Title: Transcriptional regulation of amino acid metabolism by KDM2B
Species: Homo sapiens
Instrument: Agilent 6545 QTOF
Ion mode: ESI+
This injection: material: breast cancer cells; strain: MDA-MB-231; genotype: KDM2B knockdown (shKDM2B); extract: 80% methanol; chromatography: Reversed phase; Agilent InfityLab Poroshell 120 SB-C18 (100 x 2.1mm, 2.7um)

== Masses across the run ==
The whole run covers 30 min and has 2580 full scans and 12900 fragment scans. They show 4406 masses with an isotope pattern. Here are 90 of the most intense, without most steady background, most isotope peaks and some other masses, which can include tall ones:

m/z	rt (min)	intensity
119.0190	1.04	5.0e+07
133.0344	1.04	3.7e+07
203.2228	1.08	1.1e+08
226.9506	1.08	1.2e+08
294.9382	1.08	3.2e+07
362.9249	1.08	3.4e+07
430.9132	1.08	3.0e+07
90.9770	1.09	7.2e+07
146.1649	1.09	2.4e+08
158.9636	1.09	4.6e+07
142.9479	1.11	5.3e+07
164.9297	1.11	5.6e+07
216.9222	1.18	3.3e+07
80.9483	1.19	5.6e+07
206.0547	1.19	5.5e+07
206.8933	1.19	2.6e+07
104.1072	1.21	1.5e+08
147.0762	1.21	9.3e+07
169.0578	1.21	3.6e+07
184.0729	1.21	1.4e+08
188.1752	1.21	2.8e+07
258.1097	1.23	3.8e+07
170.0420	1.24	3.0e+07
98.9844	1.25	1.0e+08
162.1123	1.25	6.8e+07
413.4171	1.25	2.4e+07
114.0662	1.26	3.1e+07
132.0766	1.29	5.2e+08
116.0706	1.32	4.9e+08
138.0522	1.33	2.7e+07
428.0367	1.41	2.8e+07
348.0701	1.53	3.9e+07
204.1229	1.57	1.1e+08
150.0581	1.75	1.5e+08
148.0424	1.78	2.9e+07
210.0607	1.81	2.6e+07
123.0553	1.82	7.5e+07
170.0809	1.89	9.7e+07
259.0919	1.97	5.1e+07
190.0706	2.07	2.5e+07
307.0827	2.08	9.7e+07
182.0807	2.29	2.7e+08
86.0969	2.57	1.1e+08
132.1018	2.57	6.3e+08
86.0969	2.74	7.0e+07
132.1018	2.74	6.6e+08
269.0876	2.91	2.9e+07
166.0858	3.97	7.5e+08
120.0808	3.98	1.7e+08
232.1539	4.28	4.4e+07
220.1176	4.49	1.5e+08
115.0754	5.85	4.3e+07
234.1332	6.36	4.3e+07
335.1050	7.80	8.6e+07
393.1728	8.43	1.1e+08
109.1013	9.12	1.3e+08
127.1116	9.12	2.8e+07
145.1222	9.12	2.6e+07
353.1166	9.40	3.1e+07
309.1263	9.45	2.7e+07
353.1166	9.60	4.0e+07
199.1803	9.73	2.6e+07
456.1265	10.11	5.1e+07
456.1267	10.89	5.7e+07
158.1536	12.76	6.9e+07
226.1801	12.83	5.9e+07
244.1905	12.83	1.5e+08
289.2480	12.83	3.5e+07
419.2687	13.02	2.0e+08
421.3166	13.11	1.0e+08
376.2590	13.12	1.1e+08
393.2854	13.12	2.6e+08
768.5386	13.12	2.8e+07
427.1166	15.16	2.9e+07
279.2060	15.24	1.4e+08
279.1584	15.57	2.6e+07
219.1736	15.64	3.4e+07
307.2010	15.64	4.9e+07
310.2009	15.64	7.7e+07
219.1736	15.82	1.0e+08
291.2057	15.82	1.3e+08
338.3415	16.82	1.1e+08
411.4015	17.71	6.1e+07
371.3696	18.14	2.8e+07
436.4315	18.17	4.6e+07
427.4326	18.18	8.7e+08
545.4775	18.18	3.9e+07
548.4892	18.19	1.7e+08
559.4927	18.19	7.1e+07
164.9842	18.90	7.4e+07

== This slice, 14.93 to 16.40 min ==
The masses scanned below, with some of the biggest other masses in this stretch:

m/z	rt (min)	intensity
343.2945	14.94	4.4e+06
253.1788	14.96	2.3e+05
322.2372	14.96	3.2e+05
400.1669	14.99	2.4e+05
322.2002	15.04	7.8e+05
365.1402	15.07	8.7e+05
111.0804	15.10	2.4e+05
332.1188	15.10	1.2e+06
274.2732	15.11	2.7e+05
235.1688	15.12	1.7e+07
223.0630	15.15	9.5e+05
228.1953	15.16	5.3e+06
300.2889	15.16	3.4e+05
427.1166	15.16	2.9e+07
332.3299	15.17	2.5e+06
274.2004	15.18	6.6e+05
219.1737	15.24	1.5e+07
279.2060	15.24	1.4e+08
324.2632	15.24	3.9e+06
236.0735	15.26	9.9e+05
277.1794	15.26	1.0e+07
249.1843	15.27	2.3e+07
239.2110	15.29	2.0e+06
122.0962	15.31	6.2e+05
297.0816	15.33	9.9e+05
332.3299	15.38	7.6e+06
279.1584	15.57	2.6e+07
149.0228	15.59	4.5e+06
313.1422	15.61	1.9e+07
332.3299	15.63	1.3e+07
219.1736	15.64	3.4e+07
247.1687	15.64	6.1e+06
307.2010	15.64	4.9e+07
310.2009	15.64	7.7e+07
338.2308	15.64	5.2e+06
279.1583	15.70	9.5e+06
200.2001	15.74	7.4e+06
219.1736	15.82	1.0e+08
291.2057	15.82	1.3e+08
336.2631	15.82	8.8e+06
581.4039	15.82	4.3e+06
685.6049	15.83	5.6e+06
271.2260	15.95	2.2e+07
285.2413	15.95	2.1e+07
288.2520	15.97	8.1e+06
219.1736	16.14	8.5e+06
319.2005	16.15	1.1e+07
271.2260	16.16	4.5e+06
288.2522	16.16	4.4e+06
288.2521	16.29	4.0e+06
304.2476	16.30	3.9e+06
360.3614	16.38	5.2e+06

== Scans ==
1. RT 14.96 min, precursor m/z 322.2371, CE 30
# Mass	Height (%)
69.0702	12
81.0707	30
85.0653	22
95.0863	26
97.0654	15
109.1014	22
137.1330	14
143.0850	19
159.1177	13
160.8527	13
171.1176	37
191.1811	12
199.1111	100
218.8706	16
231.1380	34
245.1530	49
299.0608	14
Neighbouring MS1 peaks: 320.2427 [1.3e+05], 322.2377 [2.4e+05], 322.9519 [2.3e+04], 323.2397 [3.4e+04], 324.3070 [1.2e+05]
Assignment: Likely formula C19H28O3 ([M+NH4]+, ion C19H32NO3+).

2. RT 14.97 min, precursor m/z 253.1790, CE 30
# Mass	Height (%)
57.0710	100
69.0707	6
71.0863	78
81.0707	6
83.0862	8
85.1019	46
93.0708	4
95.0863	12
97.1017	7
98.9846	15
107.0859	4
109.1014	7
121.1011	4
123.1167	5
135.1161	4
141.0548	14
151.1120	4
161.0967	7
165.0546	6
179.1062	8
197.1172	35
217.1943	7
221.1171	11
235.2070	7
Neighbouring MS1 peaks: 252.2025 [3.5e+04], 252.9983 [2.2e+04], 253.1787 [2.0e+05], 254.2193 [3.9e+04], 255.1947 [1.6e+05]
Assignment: Precursor loses C4H8 to 197.1172. Assigned product ions: 71.0863 C5H11+, 57.0710 C4H9+. Likely formula C15H24O3 ([M+H]+, ion C15H25O3+). (p = 0.78)

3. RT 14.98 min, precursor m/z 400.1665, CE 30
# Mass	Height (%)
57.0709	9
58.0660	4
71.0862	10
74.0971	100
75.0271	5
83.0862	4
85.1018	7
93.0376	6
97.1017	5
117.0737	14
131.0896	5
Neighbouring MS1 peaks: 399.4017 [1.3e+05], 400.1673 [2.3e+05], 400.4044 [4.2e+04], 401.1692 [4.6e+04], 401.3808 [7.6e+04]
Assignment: By mass alone: 97.1017 C7H13+, 85.1018 C6H13+, 74.0971 C4H12N+, 71.0862 C5H11+.

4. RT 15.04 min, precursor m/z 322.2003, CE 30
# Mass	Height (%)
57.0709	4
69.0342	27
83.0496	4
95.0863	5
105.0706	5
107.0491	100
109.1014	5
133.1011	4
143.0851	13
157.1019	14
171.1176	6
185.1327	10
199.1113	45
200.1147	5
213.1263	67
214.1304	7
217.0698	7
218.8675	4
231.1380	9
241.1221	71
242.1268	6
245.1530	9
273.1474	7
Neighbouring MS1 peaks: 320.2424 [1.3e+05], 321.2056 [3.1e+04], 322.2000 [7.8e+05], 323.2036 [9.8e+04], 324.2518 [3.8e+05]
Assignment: Fragments: 157.1019 C12H13+, 143.0851 C11H11+, 107.0491 C7H7O+, 69.0342 C4H5O+. Likely formula C18H24O4 ([M+NH4]+, ion C18H28NO4+).

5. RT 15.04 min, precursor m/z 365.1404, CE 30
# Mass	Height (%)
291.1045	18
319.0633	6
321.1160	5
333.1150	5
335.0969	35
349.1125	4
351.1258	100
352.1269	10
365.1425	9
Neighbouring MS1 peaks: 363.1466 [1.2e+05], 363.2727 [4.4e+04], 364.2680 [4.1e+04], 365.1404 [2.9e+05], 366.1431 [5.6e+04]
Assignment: Ranked ion formulas (unconfirmed): C22H22ClN2O+, score 0.11.

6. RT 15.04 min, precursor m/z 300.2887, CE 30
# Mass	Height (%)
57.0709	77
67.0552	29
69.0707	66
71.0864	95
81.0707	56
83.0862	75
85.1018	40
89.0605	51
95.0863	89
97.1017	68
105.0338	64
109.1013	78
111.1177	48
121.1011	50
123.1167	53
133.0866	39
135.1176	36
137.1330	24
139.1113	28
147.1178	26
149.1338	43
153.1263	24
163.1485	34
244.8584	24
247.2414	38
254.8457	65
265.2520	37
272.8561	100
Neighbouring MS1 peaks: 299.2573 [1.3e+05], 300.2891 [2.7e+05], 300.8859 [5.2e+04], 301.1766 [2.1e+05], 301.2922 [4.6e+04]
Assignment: Peaks explained: 109.1013 C8H13+, 95.0863 C7H11+, 71.0864 C5H11+. Likely formula C18H34O2 ([M+NH4]+, ion C18H38NO2+). (p = 0.97)

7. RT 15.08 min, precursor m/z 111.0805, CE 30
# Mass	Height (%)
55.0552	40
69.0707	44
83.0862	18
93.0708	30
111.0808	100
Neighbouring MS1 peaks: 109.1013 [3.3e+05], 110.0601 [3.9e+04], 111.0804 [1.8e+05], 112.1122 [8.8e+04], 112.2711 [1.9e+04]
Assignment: Precursor loses H2O to 93.0708, CO to 83.0862, C2H2O to 69.0707. Composition C7H11O+; not identified further. (p = 1.00)

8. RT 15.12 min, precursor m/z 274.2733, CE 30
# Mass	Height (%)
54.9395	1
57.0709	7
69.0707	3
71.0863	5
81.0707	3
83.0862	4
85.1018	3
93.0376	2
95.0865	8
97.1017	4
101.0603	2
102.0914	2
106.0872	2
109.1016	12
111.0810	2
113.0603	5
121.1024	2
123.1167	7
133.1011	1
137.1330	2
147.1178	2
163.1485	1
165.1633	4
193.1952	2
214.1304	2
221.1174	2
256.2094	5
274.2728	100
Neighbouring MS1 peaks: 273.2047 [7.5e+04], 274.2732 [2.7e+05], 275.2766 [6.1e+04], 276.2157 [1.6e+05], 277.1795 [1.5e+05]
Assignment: By mass alone: 106.0872 C4H12NO2+, 102.0914 C5H12NO+, 85.1018 C6H13+, 71.0863 C5H11+, 69.0707 C5H9+.

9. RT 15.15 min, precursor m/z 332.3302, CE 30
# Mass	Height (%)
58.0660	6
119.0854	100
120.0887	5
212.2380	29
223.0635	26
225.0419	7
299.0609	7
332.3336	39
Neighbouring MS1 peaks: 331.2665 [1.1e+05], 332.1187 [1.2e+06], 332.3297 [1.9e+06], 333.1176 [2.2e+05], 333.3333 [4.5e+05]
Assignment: [M]+ of C23H42N; a weak lead is Benzyl-dimethyl-tetradecylammonium, CCCCCCCCCCCCCC[N+](C)(C)Cc1ccccc1 or something close to it. This spectrum alone may not be enough to confirm it. (p = 0.64)

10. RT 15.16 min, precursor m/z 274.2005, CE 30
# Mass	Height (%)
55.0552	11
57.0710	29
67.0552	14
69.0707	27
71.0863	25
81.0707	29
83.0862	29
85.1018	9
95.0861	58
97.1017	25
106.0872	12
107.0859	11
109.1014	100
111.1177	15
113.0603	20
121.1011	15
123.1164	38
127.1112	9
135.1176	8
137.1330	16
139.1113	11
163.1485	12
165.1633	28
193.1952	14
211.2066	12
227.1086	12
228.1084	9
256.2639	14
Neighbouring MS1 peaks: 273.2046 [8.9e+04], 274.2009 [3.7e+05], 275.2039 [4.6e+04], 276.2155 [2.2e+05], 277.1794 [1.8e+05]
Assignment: Likely formula C14H24O4 ([M+NH4]+, ion C14H28NO4+). (p = 0.88)

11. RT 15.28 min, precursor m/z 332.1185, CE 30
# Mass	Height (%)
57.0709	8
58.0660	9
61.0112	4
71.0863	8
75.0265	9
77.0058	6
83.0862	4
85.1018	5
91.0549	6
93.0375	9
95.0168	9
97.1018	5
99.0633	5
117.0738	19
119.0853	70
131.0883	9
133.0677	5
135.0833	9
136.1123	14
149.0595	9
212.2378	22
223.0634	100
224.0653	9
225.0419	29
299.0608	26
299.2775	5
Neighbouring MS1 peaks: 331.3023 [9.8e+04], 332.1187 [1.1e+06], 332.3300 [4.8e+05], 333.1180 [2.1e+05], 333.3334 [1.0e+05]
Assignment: Likely siloxane background ion. (p = 0.95)

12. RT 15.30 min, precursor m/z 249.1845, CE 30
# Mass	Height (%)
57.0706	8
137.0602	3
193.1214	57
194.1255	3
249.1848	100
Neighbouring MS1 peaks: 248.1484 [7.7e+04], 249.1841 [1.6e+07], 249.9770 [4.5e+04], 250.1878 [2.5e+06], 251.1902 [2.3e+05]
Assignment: Composition C16H25O2+; not identified further. A better scan would help confirm this.

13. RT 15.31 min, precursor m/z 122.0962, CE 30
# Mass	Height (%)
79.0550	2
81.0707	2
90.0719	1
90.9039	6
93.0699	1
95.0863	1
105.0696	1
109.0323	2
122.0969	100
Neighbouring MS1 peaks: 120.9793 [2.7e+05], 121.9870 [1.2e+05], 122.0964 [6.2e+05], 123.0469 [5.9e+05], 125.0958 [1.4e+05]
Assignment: Precursor loses NH3 to 105.0696, HCN to 95.0863. Composition C8H12N+; not identified further.

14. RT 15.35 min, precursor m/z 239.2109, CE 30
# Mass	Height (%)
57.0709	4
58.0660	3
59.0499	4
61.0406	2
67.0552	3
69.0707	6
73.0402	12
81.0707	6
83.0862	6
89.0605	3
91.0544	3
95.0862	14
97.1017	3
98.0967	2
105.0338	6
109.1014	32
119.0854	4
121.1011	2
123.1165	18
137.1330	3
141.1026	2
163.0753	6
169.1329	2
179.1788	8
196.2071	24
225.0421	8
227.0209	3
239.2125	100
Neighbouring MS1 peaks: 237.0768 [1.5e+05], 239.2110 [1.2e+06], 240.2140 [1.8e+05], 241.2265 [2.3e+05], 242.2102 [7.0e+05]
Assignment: Precursor loses HNCO to 196.2071. By mass alone: 109.1014 C8H13+, 95.0862 C7H11+, 83.0862 C6H11+, 81.0707 C6H9+, 73.0402 C2H5N2O+.

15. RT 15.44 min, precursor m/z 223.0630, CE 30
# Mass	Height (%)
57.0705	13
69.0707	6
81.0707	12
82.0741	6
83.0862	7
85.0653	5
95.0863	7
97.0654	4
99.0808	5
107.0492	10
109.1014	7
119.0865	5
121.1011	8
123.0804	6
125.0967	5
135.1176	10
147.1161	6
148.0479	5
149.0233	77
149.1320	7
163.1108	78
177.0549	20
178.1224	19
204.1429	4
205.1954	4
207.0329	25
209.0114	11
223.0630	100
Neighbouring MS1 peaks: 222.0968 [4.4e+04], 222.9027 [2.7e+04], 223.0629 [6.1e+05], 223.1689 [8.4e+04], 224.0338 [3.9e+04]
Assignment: By mass alone: 107.0492 C7H7O+, 95.0863 C7H11+, 83.0862 C6H11+, 81.0707 C6H9+, 57.0705 C4H9+.

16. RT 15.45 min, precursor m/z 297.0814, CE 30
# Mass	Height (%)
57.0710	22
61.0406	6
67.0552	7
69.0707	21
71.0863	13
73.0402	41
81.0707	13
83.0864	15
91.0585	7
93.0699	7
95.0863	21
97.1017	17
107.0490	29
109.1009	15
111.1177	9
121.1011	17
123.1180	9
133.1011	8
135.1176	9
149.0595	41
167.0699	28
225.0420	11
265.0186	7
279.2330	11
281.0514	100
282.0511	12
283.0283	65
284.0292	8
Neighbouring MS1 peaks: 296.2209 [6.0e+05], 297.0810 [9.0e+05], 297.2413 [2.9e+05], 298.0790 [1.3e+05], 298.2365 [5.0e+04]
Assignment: By mass alone: 97.1017 C7H13+, 95.0863 C7H11+, 83.0864 C6H11+, 73.0402 C2H5N2O+, 69.0707 C5H9+.

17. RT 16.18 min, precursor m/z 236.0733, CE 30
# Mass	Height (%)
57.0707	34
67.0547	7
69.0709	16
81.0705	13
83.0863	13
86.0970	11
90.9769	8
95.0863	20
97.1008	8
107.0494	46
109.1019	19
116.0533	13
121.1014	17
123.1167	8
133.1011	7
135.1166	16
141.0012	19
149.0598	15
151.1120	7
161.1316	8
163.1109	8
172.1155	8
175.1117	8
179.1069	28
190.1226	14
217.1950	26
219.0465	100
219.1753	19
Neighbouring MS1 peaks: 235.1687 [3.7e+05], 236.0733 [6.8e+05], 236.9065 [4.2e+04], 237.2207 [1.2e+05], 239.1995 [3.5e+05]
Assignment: Tentative composition C12H14NO2S+.

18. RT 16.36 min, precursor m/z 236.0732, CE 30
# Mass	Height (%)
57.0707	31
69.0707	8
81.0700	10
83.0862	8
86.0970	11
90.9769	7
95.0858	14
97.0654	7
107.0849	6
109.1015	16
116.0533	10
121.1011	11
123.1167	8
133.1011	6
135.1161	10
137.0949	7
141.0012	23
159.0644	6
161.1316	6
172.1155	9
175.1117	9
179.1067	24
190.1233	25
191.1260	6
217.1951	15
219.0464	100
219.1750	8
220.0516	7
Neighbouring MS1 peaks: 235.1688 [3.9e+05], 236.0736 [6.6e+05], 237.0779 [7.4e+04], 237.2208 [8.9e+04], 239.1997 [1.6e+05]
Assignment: Peaks explained: 141.0012 C6H5O2S+, 121.1011 C9H13+, 95.0858 C7H11+, 83.0862 C6H11+, 81.0700 C6H9+, 57.0707 C4H9+. Tentative composition C12H14NO2S+.

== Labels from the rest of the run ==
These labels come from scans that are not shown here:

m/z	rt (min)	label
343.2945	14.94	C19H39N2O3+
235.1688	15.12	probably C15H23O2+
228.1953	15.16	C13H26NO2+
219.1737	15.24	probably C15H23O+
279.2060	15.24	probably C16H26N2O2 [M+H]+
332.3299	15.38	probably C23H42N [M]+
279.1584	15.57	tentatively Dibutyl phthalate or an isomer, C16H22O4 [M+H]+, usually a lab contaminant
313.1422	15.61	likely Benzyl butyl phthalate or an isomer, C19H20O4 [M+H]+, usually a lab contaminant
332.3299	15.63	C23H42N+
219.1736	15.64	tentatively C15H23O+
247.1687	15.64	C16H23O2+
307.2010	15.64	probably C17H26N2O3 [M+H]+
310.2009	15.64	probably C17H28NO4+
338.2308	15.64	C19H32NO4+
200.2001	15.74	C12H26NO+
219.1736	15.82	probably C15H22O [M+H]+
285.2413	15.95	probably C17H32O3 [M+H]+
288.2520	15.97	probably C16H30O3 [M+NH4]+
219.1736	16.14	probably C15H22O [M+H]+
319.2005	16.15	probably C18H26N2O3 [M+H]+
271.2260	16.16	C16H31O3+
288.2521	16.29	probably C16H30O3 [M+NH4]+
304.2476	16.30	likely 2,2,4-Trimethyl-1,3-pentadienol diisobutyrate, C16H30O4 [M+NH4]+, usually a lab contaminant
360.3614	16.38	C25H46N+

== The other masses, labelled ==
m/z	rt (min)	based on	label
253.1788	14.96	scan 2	probably C15H24O3 [M+H]+
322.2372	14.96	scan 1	probably C19H28O3 [M+NH4]+
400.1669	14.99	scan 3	unassigned
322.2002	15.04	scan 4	probably C18H24O4 [M+NH4]+
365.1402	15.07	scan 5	unassigned
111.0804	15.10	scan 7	C7H11O+
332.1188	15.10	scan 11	probably a siloxane background ion
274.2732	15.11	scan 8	unassigned
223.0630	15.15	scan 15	unassigned
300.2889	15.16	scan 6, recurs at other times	probably C18H34O2 [M+NH4]+ (perhaps background, or a peak's tail)
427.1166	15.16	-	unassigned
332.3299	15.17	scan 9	tentatively Benzyl-dimethyl-tetradecylammonium or an isomer, C23H42N [M]+, usually a lab contaminant
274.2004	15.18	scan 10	probably C14H24O4 [M+NH4]+
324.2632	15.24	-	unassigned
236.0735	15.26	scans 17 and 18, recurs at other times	tentatively C12H14NO2S+ (perhaps background, or a peak's tail)
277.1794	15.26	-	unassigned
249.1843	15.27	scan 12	probably C16H25O2+
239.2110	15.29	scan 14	unassigned
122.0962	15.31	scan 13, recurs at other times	probably C8H12N+ (perhaps background, or a peak's tail)
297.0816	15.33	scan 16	unassigned
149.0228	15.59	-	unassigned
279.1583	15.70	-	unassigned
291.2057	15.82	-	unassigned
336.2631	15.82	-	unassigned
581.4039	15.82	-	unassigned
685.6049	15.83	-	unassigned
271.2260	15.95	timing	probably [M+H]+ of the molecule that gives 288.2520 (C16H30O3)
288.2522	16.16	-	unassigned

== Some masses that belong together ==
- At 15.97 min, 2 masses probably come from one molecule, C16H30O3: 288.2520 [M+NH4]+ and 271.2260 [M+H]+.